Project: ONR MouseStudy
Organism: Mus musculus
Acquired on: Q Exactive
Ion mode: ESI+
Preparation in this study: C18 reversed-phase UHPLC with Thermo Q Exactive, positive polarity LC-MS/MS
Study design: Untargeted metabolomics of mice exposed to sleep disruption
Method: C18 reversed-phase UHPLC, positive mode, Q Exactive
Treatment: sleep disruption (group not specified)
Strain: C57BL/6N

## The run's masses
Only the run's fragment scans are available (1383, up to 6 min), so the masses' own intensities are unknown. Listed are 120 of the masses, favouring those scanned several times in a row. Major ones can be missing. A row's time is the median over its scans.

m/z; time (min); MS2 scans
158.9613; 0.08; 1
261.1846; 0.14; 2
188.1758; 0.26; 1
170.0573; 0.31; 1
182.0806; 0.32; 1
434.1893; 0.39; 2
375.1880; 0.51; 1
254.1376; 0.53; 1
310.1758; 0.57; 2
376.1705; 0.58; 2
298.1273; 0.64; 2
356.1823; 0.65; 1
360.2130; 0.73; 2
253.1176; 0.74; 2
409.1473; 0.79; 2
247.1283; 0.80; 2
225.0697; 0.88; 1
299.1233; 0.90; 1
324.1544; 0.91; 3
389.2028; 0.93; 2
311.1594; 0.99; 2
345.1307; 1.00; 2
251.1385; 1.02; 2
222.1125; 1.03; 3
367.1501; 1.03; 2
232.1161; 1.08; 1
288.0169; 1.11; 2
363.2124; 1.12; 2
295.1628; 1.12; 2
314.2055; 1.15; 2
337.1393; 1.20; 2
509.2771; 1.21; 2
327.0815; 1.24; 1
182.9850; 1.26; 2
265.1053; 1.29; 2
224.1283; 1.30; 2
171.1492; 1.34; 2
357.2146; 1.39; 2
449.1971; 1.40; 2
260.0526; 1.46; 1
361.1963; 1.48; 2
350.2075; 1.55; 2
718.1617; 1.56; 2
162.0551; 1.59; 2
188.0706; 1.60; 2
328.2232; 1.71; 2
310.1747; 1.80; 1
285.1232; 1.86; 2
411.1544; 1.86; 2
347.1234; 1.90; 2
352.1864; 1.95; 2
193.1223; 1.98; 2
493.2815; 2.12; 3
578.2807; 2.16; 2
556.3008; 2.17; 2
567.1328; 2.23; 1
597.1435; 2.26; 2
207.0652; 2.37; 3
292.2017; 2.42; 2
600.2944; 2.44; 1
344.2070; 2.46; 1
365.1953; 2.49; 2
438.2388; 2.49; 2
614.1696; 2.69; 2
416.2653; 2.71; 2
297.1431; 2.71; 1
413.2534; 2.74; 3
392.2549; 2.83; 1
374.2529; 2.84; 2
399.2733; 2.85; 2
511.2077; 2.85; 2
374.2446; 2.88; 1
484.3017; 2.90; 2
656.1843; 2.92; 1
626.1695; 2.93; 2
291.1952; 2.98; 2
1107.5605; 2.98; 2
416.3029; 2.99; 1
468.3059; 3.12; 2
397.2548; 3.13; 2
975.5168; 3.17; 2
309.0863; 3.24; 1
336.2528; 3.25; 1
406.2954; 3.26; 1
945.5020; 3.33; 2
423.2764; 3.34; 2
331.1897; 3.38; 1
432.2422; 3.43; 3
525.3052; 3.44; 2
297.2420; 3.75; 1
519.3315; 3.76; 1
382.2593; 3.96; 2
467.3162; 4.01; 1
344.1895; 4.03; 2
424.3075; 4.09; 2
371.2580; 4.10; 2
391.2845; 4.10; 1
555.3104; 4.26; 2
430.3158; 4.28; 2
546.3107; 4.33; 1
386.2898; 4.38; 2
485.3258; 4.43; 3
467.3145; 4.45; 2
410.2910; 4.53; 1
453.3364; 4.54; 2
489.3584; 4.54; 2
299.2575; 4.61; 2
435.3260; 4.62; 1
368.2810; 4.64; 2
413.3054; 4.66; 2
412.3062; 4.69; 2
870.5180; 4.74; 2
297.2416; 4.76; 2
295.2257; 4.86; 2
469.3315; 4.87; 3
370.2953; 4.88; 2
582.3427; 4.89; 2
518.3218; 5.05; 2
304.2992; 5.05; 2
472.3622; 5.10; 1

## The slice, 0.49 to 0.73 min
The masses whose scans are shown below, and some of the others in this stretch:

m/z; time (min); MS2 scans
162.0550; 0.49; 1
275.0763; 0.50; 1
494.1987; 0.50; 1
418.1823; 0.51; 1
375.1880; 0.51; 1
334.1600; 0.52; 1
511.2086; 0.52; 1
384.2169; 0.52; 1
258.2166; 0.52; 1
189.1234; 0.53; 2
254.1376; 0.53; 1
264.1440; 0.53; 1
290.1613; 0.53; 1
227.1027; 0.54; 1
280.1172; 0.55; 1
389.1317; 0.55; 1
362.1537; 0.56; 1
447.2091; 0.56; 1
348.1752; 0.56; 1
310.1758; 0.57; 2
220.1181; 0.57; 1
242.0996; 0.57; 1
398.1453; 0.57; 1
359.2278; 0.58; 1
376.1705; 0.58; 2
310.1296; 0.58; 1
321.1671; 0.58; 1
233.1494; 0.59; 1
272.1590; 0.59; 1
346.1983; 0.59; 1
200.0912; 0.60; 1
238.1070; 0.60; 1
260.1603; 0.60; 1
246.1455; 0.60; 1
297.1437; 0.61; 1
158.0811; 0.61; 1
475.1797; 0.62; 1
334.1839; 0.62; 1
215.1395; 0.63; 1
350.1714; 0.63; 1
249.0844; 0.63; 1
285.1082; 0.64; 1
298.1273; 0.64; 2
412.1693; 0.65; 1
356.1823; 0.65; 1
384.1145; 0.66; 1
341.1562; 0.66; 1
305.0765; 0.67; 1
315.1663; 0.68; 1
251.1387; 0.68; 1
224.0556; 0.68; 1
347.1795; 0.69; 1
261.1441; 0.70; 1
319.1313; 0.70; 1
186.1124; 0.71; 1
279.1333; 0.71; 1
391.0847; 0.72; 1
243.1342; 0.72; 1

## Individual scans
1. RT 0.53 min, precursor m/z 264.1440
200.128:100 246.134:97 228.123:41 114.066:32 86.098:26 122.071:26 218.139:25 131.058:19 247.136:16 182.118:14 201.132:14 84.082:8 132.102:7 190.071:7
C11H22NO6+; most likely C11H21NO6 as [M+H]+. No structure assigned. Likely class: Carboxylic acids and derivatives.
Ranked candidates for C11H21NO6 [M+H]+: CC(C)CC(NCC(=O)C(O)C(O)CO)C(=O)O 0.19; CC(C)CC(NCC1(O)OCC(O)C1O)C(=O)O (in silico) 0.06; not listed 0.75
Annotated peaks: 132.102 C6H14NO2+; 182.118 C10H16NO2+; 190.071 C7H12NO5+; 200.128 C10H18NO3+; 218.139 C10H20NO4+; 228.123 C11H18NO4+; 246.134 C11H20NO5+

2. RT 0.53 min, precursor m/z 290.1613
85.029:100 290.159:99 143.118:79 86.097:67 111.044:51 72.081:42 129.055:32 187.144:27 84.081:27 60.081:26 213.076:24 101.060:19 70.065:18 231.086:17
[M+H]+ of CAR 6:1;O2, C13H23NO6 (rule-based lipid annotation).
Annotated peaks: 60.081 C3H10N+; 70.065 C4H8N+; 72.081 C4H10N+; 84.081 C5H10N+; 85.029 C4H5O2+; 86.097 C5H12N+; 101.060 C5H9O2+; 111.044 C6H7O2+; 129.055 C6H9O3+; 213.076 C10H13O5+; 231.086 C10H15O6+; 290.159 C13H24NO6+ precursor

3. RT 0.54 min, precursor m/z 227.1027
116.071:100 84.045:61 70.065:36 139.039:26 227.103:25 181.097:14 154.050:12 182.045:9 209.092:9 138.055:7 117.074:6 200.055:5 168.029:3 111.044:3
Composition C10H15N2O4+; not identified further. Likely class: Carboxylic acids and derivatives.
Annotated peaks: 70.065 C4H8N+; 84.045 C4H6NO+; 116.071 C5H10NO2+; 138.055 C7H8NO2+; 139.039 C7H7O3+; 154.050 C7H8NO3+; 181.097 C9H13N2O2+; 182.045 C8H8NO4+; 209.092 C10H13N2O3+; 227.103 C10H15N2O4+ precursor

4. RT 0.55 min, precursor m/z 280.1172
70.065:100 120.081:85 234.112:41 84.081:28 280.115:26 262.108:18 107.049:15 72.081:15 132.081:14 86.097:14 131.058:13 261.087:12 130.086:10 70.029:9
Composition C14H18NO5+; not identified further. Likely class: Carboxylic acids and derivatives.
Annotated peaks: 70.029 C3H4NO+; 70.065 C4H8N+; 72.081 C4H10N+; 84.081 C5H10N+; 86.097 C5H12N+; 107.049 C7H7O+; 120.081 C8H10N+; 130.086 C6H12NO2+; 132.081 C9H10N+; 234.112 C13H16NO3+; 262.108 C14H16NO4+; 280.115 C14H18NO5+ precursor

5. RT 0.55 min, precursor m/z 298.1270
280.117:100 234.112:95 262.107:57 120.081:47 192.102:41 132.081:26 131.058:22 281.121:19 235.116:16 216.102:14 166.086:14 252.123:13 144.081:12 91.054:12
C14H20NO6+; most likely C14H19NO6 as [M+H]+. No structure assigned. Likely class: Carboxylic acids and derivatives.
Ranked candidates for C14H19NO6 [M+H]+: O=C(O)C(Cc1ccccc1)NCC1(O)OCC(O)C1O 0.24; O=C(O)C(Cc1ccccc1)NCC(=O)C(O)C(O)CO 0.19; not listed 0.57
Annotated peaks: 91.054 C7H7+; 120.081 C8H10N+; 132.081 C9H10N+; 144.081 C10H10N+; 166.086 C9H12NO2+; 192.102 C11H14NO2+; 216.102 C13H14NO2+; 234.112 C13H16NO3+; 252.123 C13H18NO4+; 262.107 C14H16NO4+; 280.117 C14H18NO5+

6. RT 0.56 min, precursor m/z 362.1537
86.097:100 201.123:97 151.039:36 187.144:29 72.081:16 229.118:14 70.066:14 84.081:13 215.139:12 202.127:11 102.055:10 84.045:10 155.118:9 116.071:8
C14H24N3O8+; most likely C14H23N3O8 as [M+H]+. No structure assigned.
Annotated peaks: 70.066 C4H8N+; 72.081 C4H10N+; 84.045 C4H6NO+; 84.081 C5H10N+; 86.097 C5H12N+; 102.055 C4H8NO2+; 116.071 C5H10NO2+; 151.039 C8H7O3+; 155.118 C8H15N2O+; 187.144 C9H19N2O2+; 201.123 C9H17N2O3+; 215.139 C10H19N2O3+; 229.118 C10H17N2O4+

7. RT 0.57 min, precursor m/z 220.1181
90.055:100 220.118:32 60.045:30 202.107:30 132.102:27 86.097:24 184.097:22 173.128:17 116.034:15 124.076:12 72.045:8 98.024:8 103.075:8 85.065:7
Tentative: pantothenic acid (C9H17NO5, [M+H]+), CC(C)(CO)C(O)C(=O)NCCC(=O)O, or a close isomer. (Organic oxygen compounds > Organooxygen compounds).
Annotated peaks: 72.045 C3H6NO+; 85.065 C5H9O+; 86.097 C5H12N+; 90.055 C3H8NO2+; 98.024 C4H4NO2+; 103.075 C5H11O2+; 116.034 C4H6NO3+; 124.076 C7H10NO+; 184.097 C9H14NO3+; 202.107 C9H16NO4+; 220.118 C9H18NO5+ precursor

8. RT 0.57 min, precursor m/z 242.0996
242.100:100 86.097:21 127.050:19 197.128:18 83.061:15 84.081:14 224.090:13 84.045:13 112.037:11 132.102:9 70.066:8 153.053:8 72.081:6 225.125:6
Elutes with scan 7, and together they fit one molecule, C9H17NO5, as [M+H]+ there and [M+Na]+ here. [M+Na]+ of C9H17NO5, probably pantothenic acid, CC(C)(CO)C(O)C(=O)NCCC(=O)O. A better scan would help confirm this.
Ranked candidates for C9H17NO5 [M+Na]+: pantothenic acid, CC(C)(CO)C(O)C(=O)NCCC(=O)O 0.74; not listed 0.26
Annotated peaks: 70.066 C4H8N+; 72.081 C4H10N+; 84.045 C4H6NO+; 84.081 C5H10N+; 86.097 C5H12N+; 112.037 C3H7NNaO2+; 132.102 C6H14NO2+; 153.053 C6H10NaO3+; 224.090 C9H15NNaO4+; 242.100 C9H17NNaO5+ precursor

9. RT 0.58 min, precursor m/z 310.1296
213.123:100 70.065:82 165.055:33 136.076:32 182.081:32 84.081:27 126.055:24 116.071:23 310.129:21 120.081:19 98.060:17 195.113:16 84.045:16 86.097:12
Tentative composition C15H20NO6+.
Annotated peaks: 70.065 C4H8N+; 84.045 C4H6NO+; 84.081 C5H10N+; 86.097 C5H12N+; 98.060 C5H8NO+; 116.071 C5H10NO2+; 120.081 C8H10N+; 126.055 C6H8NO2+; 136.076 C8H10NO+; 165.055 C9H9O3+; 182.081 C9H12NO3+; 310.129 C15H20NO6+ precursor

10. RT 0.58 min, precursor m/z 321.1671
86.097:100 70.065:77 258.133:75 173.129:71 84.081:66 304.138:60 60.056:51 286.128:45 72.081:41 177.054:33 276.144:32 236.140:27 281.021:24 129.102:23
Tentative composition C13H25N2O7+. A better scan would help confirm this.
Annotated peaks: 70.065 C4H8N+; 72.081 C4H10N+; 84.081 C5H10N+; 86.097 C5H12N+; 129.102 C6H13N2O+; 173.129 C8H17N2O2+; 177.054 C10H9O3+; 258.133 C12H20NO5+; 276.144 C12H22NO6+; 286.128 C13H20NO6+; 304.138 C13H22NO7+

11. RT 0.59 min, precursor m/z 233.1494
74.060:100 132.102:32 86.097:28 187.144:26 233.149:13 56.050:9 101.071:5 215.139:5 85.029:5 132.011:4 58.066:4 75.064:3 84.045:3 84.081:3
C10H21N2O4+; most likely C10H20N2O4 as [M+H]+. No structure assigned. Likely class: Carboxylic acids and derivatives.
Annotated peaks: 56.050 C3H6N+; 74.060 C3H8NO+; 85.029 C4H5O2+; 86.097 C5H12N+; 101.071 C4H9N2O+; 132.102 C6H14NO2+; 187.144 C9H19N2O2+; 215.139 C10H19N2O3+; 233.149 C10H21N2O4+ precursor

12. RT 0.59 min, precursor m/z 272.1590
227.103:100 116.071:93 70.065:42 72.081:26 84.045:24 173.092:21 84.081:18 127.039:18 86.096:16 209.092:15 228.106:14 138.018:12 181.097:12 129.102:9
C12H22N3O4+; most likely C12H21N3O4 as [M+H]+. No structure assigned.
Annotated peaks: 70.065 C4H8N+; 72.081 C4H10N+; 84.045 C4H6NO+; 84.081 C5H10N+; 86.096 C5H12N+; 116.071 C5H10NO2+; 127.039 C6H7O3+; 129.102 C6H13N2O+; 138.018 C6H4NO3+; 173.092 C7H13N2O3+; 181.097 C9H13N2O2+; 209.092 C10H13N2O3+; 227.103 C10H15N2O4+

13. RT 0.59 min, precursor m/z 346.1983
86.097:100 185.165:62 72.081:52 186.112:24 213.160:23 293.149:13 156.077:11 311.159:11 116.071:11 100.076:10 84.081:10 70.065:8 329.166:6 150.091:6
C15H28N3O6+; most likely C15H27N3O6 as [M+H]+. No structure assigned. Likely class: Polypeptides.
Ranked candidates for C15H27N3O6 [M+H]+: Val-Leu-Asp, CC(C)CC(NC(=O)C(N)C(C)C)C(=O)NC(CC(=O)O)C(=O)O 0.07; Val-Ile-Asp, CCC(C)C(NC(=O)C(N)C(C)C)C(=O)NC(CC(=O)O)C(=O)O 0.04; not listed 0.89
Annotated peaks: 70.065 C4H8N+; 72.081 C4H10N+; 84.081 C5H10N+; 86.097 C5H12N+; 100.076 C5H10NO+; 116.071 C5H10NO2+; 150.091 C9H12NO+; 156.077 C6H10N3O2+; 185.165 C10H21N2O+; 186.112 C9H16NO3+; 213.160 C11H21N2O2+; 293.149 C15H21N2O4+; 311.159 C15H23N2O5+

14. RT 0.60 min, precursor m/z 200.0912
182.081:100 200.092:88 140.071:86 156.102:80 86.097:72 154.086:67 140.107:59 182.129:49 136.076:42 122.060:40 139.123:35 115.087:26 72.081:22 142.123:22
C9H14NO4+; most likely C9H13NO4 as [M+H]+. No structure assigned.
Annotated peaks: 72.081 C4H10N+; 86.097 C5H12N+; 122.060 C7H8NO+; 136.076 C8H10NO+; 140.071 C7H10NO2+; 154.086 C8H12NO2+; 156.102 C8H14NO2+; 182.081 C9H12NO3+; 200.092 C9H14NO4+ precursor

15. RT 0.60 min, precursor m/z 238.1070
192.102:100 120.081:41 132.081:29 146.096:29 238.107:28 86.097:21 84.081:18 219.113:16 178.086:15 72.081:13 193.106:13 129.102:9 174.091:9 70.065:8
C12H16NO4+; most likely C12H15NO4 as [M+H]+. No structure assigned. Likely class: Carboxylic acids and derivatives.
Ranked candidates for C12H15NO4 [M+H]+: 2-[(2-methoxyacetyl)amino]-3-phenylpropanoic acid, COCC(=O)NC(Cc1ccccc1)C(=O)O 0.10; 2-(2-carboxyethylamino)-3-phenylpropanoic acid, O=C(O)CCNC(Cc1ccccc1)C(=O)O (in silico) 0.05; not listed 0.85
Annotated peaks: 70.065 C4H8N+; 72.081 C4H10N+; 84.081 C5H10N+; 86.097 C5H12N+; 120.081 C8H10N+; 132.081 C9H10N+; 146.096 C10H12N+; 174.091 C11H12NO+; 178.086 C10H12NO2+; 192.102 C11H14NO2+; 238.107 C12H16NO4+ precursor

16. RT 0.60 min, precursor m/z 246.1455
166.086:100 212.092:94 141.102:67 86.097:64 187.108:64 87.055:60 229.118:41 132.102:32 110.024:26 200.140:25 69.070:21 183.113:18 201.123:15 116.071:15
C10H20N3O4+; most likely C10H19N3O4 as [M+H]+. No structure assigned. Likely class: Carboxylic acids and derivatives.
Ranked candidates for C10H19N3O4 [M+H]+: Asparaginyl-Isoleucine, CCC(C)C(NC(=O)C(N)CC(N)=O)C(=O)O 0.18; Asn-Leu, CC(C)CC(NC(=O)C(N)CC(N)=O)C(=O)O 0.04; not listed 0.78
Annotated peaks: 69.070 C5H9+; 86.097 C5H12N+; 87.055 C3H7N2O+; 110.024 C5H4NO2+; 116.071 C5H10NO2+; 132.102 C6H14NO2+; 141.102 C7H13N2O+; 166.086 C9H12NO2+; 183.113 C9H15N2O2+; 187.108 C8H15N2O3+; 200.140 C9H18N3O2+; 201.123 C9H17N2O3+; 229.118 C10H17N2O4+

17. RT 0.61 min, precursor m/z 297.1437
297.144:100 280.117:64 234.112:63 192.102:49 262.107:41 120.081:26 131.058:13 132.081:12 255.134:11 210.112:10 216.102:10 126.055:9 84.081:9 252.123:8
Tentative composition C14H21N2O5+. Likely class: Carboxylic acids and derivatives. A better scan would help confirm this.
Annotated peaks: 84.081 C5H10N+; 120.081 C8H10N+; 126.055 C6H8NO2+; 132.081 C9H10N+; 192.102 C11H14NO2+; 210.112 C11H16NO3+; 216.102 C13H14NO2+; 234.112 C13H16NO3+; 252.123 C13H18NO4+; 255.134 C12H19N2O4+; 262.107 C14H16NO4+; 280.117 C14H18NO5+; 297.144 C14H21N2O5+ precursor

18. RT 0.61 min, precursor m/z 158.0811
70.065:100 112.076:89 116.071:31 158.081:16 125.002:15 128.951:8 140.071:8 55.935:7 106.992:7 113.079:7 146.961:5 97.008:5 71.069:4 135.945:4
[M+H]+ of C7H11NO3, probably N-acetylproline, CC(=O)N1CCCC1C(=O)O.
Ranked candidates for C7H11NO3 [M+H]+: N-acetylproline, CC(=O)N1CCCC1C(=O)O 0.71; not listed 0.29
Annotated peaks: 70.065 C4H8N+ pyrrolinium (proline/pyrrolidine immonium); 112.076 C6H10NO+; 116.071 C5H10NO2+; 140.071 C7H10NO2+; 158.081 C7H12NO3+ precursor

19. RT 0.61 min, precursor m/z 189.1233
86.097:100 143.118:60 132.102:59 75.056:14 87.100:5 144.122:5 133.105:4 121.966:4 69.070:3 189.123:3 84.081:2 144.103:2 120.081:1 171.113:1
C8H17N2O3+; most likely C8H16N2O3 as [M+H]+. No structure assigned. Likely class: Carboxylic acids and derivatives.
Ranked candidates for C8H16N2O3 [M+H]+: Gly-Ile, CCC(C)C(NC(=O)CN)C(=O)O 0.15; Gly-Leu, CC(C)CC(NC(=O)CN)C(=O)O 0.12; not listed 0.73
Annotated peaks: 75.056 C2H7N2O+; 86.097 C5H12N+; 132.102 C6H14NO2+; 143.118 C7H15N2O+; 189.123 C8H17N2O3+ precursor

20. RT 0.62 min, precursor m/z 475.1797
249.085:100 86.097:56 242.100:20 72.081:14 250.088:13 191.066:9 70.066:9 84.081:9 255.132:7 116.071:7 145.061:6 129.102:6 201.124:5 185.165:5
Fragments with one fitting formula: 145.061 C5H9N2O3+, 129.102 C6H13N2O+, 116.071 C5H10NO2+, 86.097 C5H12N+, 84.081 C5H10N+, 72.081 C4H10N+, 70.066 C4H8N+. Possible markers: 86.097 (leucine or isoleucine immonium). No confident formula. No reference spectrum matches.

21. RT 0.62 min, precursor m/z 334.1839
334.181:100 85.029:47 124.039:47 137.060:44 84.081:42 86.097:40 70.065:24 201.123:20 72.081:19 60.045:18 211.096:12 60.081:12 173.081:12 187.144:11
Fragments with one fitting formula: 86.097 C5H12N+, 85.029 C4H5O2+, 84.081 C5H10N+, 72.081 C4H10N+, 70.065 C4H8N+, 60.081 C3H10N+, 60.045 C2H6NO+. Possible markers: 86.097 (leucine or isoleucine immonium), 85.029 (the acylcarnitine marker), 84.081 (lysine or pipecolate immonium). Ranked ion formulas (unconfirmed): C19H28NO2S+, score 0.23. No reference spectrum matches.

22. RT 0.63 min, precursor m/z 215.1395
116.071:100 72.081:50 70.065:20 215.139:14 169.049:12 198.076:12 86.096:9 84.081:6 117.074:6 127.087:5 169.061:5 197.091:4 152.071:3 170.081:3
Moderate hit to Valylproline, CC(C)C(N)C(=O)N1CCCC1C(=O)O; C10H18N2O3 as [M+H]+. The formula is firmer than the structure. Class: Organic acids and derivatives > Carboxylic acids and derivatives.
Annotated peaks: 70.065 C4H8N+; 72.081 C4H10N+; 84.081 C5H10N+; 86.096 C5H12N+; 116.071 C5H10NO2+; 170.081 C8H12NO3+; 215.139 C10H19N2O3+ precursor

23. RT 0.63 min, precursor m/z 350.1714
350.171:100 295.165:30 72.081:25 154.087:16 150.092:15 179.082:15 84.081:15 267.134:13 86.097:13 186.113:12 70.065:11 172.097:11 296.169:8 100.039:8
Tentative composition C17H24N3O5+.
Annotated peaks: 70.065 C4H8N+; 72.081 C4H10N+; 84.081 C5H10N+; 86.097 C5H12N+; 100.039 C4H6NO2+; 150.092 C9H12NO+; 154.087 C8H12NO2+; 172.097 C8H14NO3+; 179.082 C9H11N2O2+; 186.113 C9H16NO3+; 267.134 C13H19N2O4+; 295.165 C15H23N2O4+; 350.171 C17H24N3O5+ precursor

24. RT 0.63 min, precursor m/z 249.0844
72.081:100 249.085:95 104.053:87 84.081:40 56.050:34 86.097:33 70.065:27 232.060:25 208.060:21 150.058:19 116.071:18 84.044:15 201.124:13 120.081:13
C10H14N2NaO4+; most likely C10H14N2O4 as [M+Na]+. No structure assigned. Another ion of the same compound would help confirm this.
Annotated peaks: 56.050 C3H6N+; 70.065 C4H8N+; 72.081 C4H10N+; 84.044 C4H6NO+; 84.081 C5H10N+; 86.097 C5H12N+; 116.071 C5H10NO2+; 120.081 C8H10N+; 208.060 C10H10NO4+; 249.085 C10H14N2NaO4+ precursor

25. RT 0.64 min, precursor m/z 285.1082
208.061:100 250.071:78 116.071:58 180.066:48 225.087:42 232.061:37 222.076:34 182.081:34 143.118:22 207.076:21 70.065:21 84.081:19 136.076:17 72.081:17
Composition C12H17N2O6+; not identified further.
Annotated peaks: 70.065 C4H8N+; 72.081 C4H10N+; 84.081 C5H10N+; 116.071 C5H10NO2+; 136.076 C8H10NO+; 180.066 C9H10NO3+; 182.081 C9H12NO3+; 207.076 C10H11N2O3+; 208.061 C10H10NO4+; 222.076 C11H12NO4+; 225.087 C10H13N2O4+; 232.061 C12H10NO4+; 250.071 C12H12NO5+

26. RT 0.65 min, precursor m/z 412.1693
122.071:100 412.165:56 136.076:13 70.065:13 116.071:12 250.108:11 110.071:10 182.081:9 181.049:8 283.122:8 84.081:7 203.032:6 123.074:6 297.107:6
Fragments with one fitting formula: 122.071 C6H8N3+, 116.071 C5H10NO2+, 110.071 C5H8N3+, 84.081 C5H10N+, 70.065 C4H8N+. No confident formula. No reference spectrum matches.

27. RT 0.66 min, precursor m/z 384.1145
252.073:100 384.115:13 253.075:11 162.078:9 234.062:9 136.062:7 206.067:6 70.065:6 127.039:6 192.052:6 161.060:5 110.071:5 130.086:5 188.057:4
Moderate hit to S-N6-succinyladenosine, O=C(O)CC(Nc1ncnc2c1ncn2C1OC(CO)C(O)C1O)C(=O)O; C14H17N5O8 as [M+H]+. The formula is firmer than the structure. Belongs to Nucleosides, nucleotides, and analogues > Purine nucleosides.
Annotated peaks: 136.062 C5H6N5+; 162.078 C7H8N5+; 188.057 C8H6N5O+; 192.052 C7H6N5O2+; 206.067 C8H8N5O2+; 234.062 C9H8N5O3+; 252.073 C9H10N5O4+; 384.115 C14H18N5O8+ precursor

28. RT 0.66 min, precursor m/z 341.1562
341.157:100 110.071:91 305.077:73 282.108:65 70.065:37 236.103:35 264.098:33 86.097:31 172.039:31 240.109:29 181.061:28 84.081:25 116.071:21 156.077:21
Fragments with one fitting formula: 156.077 C6H10N3O2+, 116.071 C5H10NO2+, 110.071 C5H8N3+, 86.097 C5H12N+, 84.081 C5H10N+, 70.065 C4H8N+. Possible markers: 110.071 (histidine immonium), 86.097 (leucine or isoleucine immonium), 84.081 (lysine or pipecolate immonium). No confident formula. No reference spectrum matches.

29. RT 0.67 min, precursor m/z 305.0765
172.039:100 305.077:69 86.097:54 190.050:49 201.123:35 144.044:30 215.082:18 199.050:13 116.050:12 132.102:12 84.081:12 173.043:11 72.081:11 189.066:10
C14H13N2O6+; most likely C14H12N2O6 as [M+H]+. No structure assigned. Likely class: Carboxylic acids and derivatives.
Annotated peaks: 116.050 C8H6N+; 144.044 C9H6NO+; 172.039 C10H6NO2+; 189.066 C10H9N2O2+; 190.050 C10H8NO3+; 199.050 C11H7N2O2+; 215.082 C12H11N2O2+; 305.077 C14H13N2O6+ precursor

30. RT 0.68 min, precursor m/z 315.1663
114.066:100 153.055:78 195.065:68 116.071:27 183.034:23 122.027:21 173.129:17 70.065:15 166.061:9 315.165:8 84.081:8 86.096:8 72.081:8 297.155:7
Tentative composition C13H23N4O5+. Another ion of the same compound would help confirm this.
Annotated peaks: 70.065 C4H8N+; 72.081 C4H10N+; 84.081 C5H10N+; 86.096 C5H12N+; 114.066 C4H8N3O+; 153.055 C8H9O3+; 166.061 C7H8N3O2+; 173.129 C8H17N2O2+; 195.065 C10H11O4+; 297.155 C13H21N4O4+; 315.165 C13H23N4O5+ precursor

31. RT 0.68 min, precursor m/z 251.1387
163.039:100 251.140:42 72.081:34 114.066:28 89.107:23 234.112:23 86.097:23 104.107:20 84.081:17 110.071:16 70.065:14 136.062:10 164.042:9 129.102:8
Tentatively Caffeoyl putrescin, NCCCCNC(=O)C=Cc1ccc(O)c(O)c1 (C13H18N2O3, [M+H]+). Likely class: Cinnamic acids and derivatives.
Ranked candidates for C13H18N2O3 [M+H]+: Caffeoyl putrescin, NCCCCNC(=O)C=Cc1ccc(O)c(O)c1 0.68; not listed 0.32
Annotated peaks: 70.065 C4H8N+; 72.081 C4H10N+; 84.081 C5H10N+; 86.097 C5H12N+; 89.107 C4H13N2+; 104.107 C5H14NO+; 129.102 C6H13N2O+; 163.039 C9H7O3+; 234.112 C13H16NO3+; 251.140 C13H19N2O3+ precursor

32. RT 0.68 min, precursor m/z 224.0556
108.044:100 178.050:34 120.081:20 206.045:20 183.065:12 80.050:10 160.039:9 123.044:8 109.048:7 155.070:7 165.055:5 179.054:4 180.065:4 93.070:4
C10H10NO5+; most likely C10H9NO5 as [M+H]+. No structure assigned.
Ranked candidates for C10H9NO5 [M+H]+: O=Cc1ccc2n1C(CC(=O)O)C(=O)OC2 (in silico) 0.09; O=C1C=CC(=NC(CC(=O)O)C(=O)O)C=C1 (in silico) 0.04; not listed 0.87
Annotated peaks: 80.050 C5H6N+; 108.044 C6H6NO+; 123.044 C7H7O2+; 160.039 C9H6NO2+; 165.055 C9H9O3+; 178.050 C9H8NO3+; 206.045 C10H8NO4+

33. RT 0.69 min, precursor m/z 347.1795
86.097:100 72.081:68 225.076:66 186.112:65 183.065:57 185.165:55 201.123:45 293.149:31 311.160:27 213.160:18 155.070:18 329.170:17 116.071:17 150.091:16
Tentative composition C15H27N2O7+. A better scan would help confirm this.
Annotated peaks: 72.081 C4H10N+; 86.097 C5H12N+; 116.071 C5H10NO2+; 150.091 C9H12NO+; 155.070 C8H11O3+; 183.065 C9H11O4+; 185.165 C10H21N2O+; 186.112 C9H16NO3+; 201.123 C9H17N2O3+; 213.160 C11H21N2O2+; 293.149 C15H21N2O4+; 311.160 C15H23N2O5+; 329.170 C15H25N2O6+

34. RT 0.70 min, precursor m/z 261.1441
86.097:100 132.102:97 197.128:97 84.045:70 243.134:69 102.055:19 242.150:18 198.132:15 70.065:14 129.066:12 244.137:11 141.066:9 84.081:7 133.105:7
C11H21N2O5+; most likely C11H20N2O5 as [M+H]+. No structure assigned. Likely class: Carboxylic acids and derivatives.
Ranked candidates for C11H20N2O5 [M+H]+: glutamylisoleucine, CCC(C)C(NC(=O)C(N)CCC(=O)O)C(=O)O 0.43; Glu-Leu, CC(C)CC(NC(=O)C(N)CCC(=O)O)C(=O)O 0.03; gamma-Glu-Ile, CCC(C)C(NC(=O)CCC(N)C(=O)O)C(=O)O 0.03; not listed 0.51
Annotated peaks: 70.065 C4H8N+; 84.045 C4H6NO+; 84.081 C5H10N+; 86.097 C5H12N+; 102.055 C4H8NO2+; 129.066 C5H9N2O2+; 132.102 C6H14NO2+; 141.066 C6H9N2O2+; 197.128 C10H17N2O2+; 243.134 C11H19N2O4+

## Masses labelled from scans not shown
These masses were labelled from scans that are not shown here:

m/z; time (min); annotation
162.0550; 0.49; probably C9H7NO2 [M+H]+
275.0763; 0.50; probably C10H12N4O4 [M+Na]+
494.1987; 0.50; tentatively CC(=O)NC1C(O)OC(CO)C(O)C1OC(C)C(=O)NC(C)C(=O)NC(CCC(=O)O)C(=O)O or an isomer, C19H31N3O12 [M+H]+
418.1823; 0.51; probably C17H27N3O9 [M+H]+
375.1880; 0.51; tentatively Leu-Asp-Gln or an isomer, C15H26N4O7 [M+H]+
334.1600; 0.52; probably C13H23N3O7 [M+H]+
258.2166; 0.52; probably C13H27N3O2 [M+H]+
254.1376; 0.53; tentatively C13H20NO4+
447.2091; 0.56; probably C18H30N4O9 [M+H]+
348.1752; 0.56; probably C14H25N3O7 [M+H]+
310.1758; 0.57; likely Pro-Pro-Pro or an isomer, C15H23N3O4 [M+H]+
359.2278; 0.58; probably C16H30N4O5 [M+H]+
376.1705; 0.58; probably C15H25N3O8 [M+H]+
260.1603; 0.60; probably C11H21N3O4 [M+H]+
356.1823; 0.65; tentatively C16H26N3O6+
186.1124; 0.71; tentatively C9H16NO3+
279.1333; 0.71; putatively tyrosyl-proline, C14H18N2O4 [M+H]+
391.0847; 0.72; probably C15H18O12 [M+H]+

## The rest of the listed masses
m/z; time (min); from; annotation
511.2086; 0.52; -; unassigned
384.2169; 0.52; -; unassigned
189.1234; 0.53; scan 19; probably C8H16N2O3 [M+H]+
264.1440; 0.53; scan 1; probably C11H21NO6 [M+H]+
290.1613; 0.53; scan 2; CAR 6:1;O2, C13H23NO6 [M+H]+
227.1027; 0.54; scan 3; C10H15N2O4+
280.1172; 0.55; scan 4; C14H18NO5+
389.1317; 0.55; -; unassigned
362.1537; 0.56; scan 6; probably C14H23N3O8 [M+H]+
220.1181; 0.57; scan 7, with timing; probably [M+H]+ of the molecule that gives 242.0996 (likely pantothenic acid)
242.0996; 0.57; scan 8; likely pantothenic acid, C9H17NO5 [M+Na]+
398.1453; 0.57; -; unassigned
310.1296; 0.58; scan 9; tentatively C15H20NO6+
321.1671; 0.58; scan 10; tentatively C13H25N2O7+
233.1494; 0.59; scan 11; probably C10H20N2O4 [M+H]+
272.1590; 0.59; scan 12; probably C12H21N3O4 [M+H]+
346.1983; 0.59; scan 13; probably C15H27N3O6 [M+H]+
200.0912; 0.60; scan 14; probably C9H13NO4 [M+H]+
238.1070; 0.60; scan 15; probably C12H15NO4 [M+H]+
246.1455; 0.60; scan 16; probably C10H19N3O4 [M+H]+
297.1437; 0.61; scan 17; tentatively C14H21N2O5+
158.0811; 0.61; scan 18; likely N-acetylproline, C7H11NO3 [M+H]+
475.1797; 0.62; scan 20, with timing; probably [2M+Na]+ of the molecule that gives 249.0844 (C10H14N2O4)
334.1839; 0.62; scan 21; unassigned
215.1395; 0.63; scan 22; tentatively Valylproline or an isomer, C10H18N2O3 [M+H]+
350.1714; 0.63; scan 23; tentatively C17H24N3O5+
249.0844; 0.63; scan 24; probably C10H14N2O4 [M+Na]+
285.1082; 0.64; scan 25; C12H17N2O6+
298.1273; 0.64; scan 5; probably C14H19NO6 [M+H]+
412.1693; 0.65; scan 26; unassigned
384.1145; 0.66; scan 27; tentatively S-N6-succinyladenosine or an isomer, C14H17N5O8 [M+H]+
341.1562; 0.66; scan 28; unassigned
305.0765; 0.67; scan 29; probably C14H12N2O6 [M+H]+
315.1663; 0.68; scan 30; tentatively C13H23N4O5+
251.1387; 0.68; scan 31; tentatively Caffeoyl putrescin, C13H18N2O3 [M+H]+
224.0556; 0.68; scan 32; probably C10H9NO5 [M+H]+
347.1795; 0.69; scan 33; tentatively C15H27N2O7+
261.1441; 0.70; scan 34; probably C11H20N2O5 [M+H]+
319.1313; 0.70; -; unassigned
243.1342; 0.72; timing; probably [M+H-H2O]+ of the molecule that gives 261.1441 (C11H20N2O5)

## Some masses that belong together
- At 0.57 min, 2 masses probably come from one molecule, likely pantothenic acid (C9H17NO5): 242.0996 [M+Na]+ and 220.1181 [M+H]+.
- At 0.63 min, 2 masses probably come from one molecule, C10H14N2O4: 249.0844 [M+Na]+ and 475.1797 [2M+Na]+.
- At 0.70 min, 2 masses probably come from one molecule, C11H20N2O5: 261.1441 [M+H]+ and 243.1342 [M+H-H2O]+.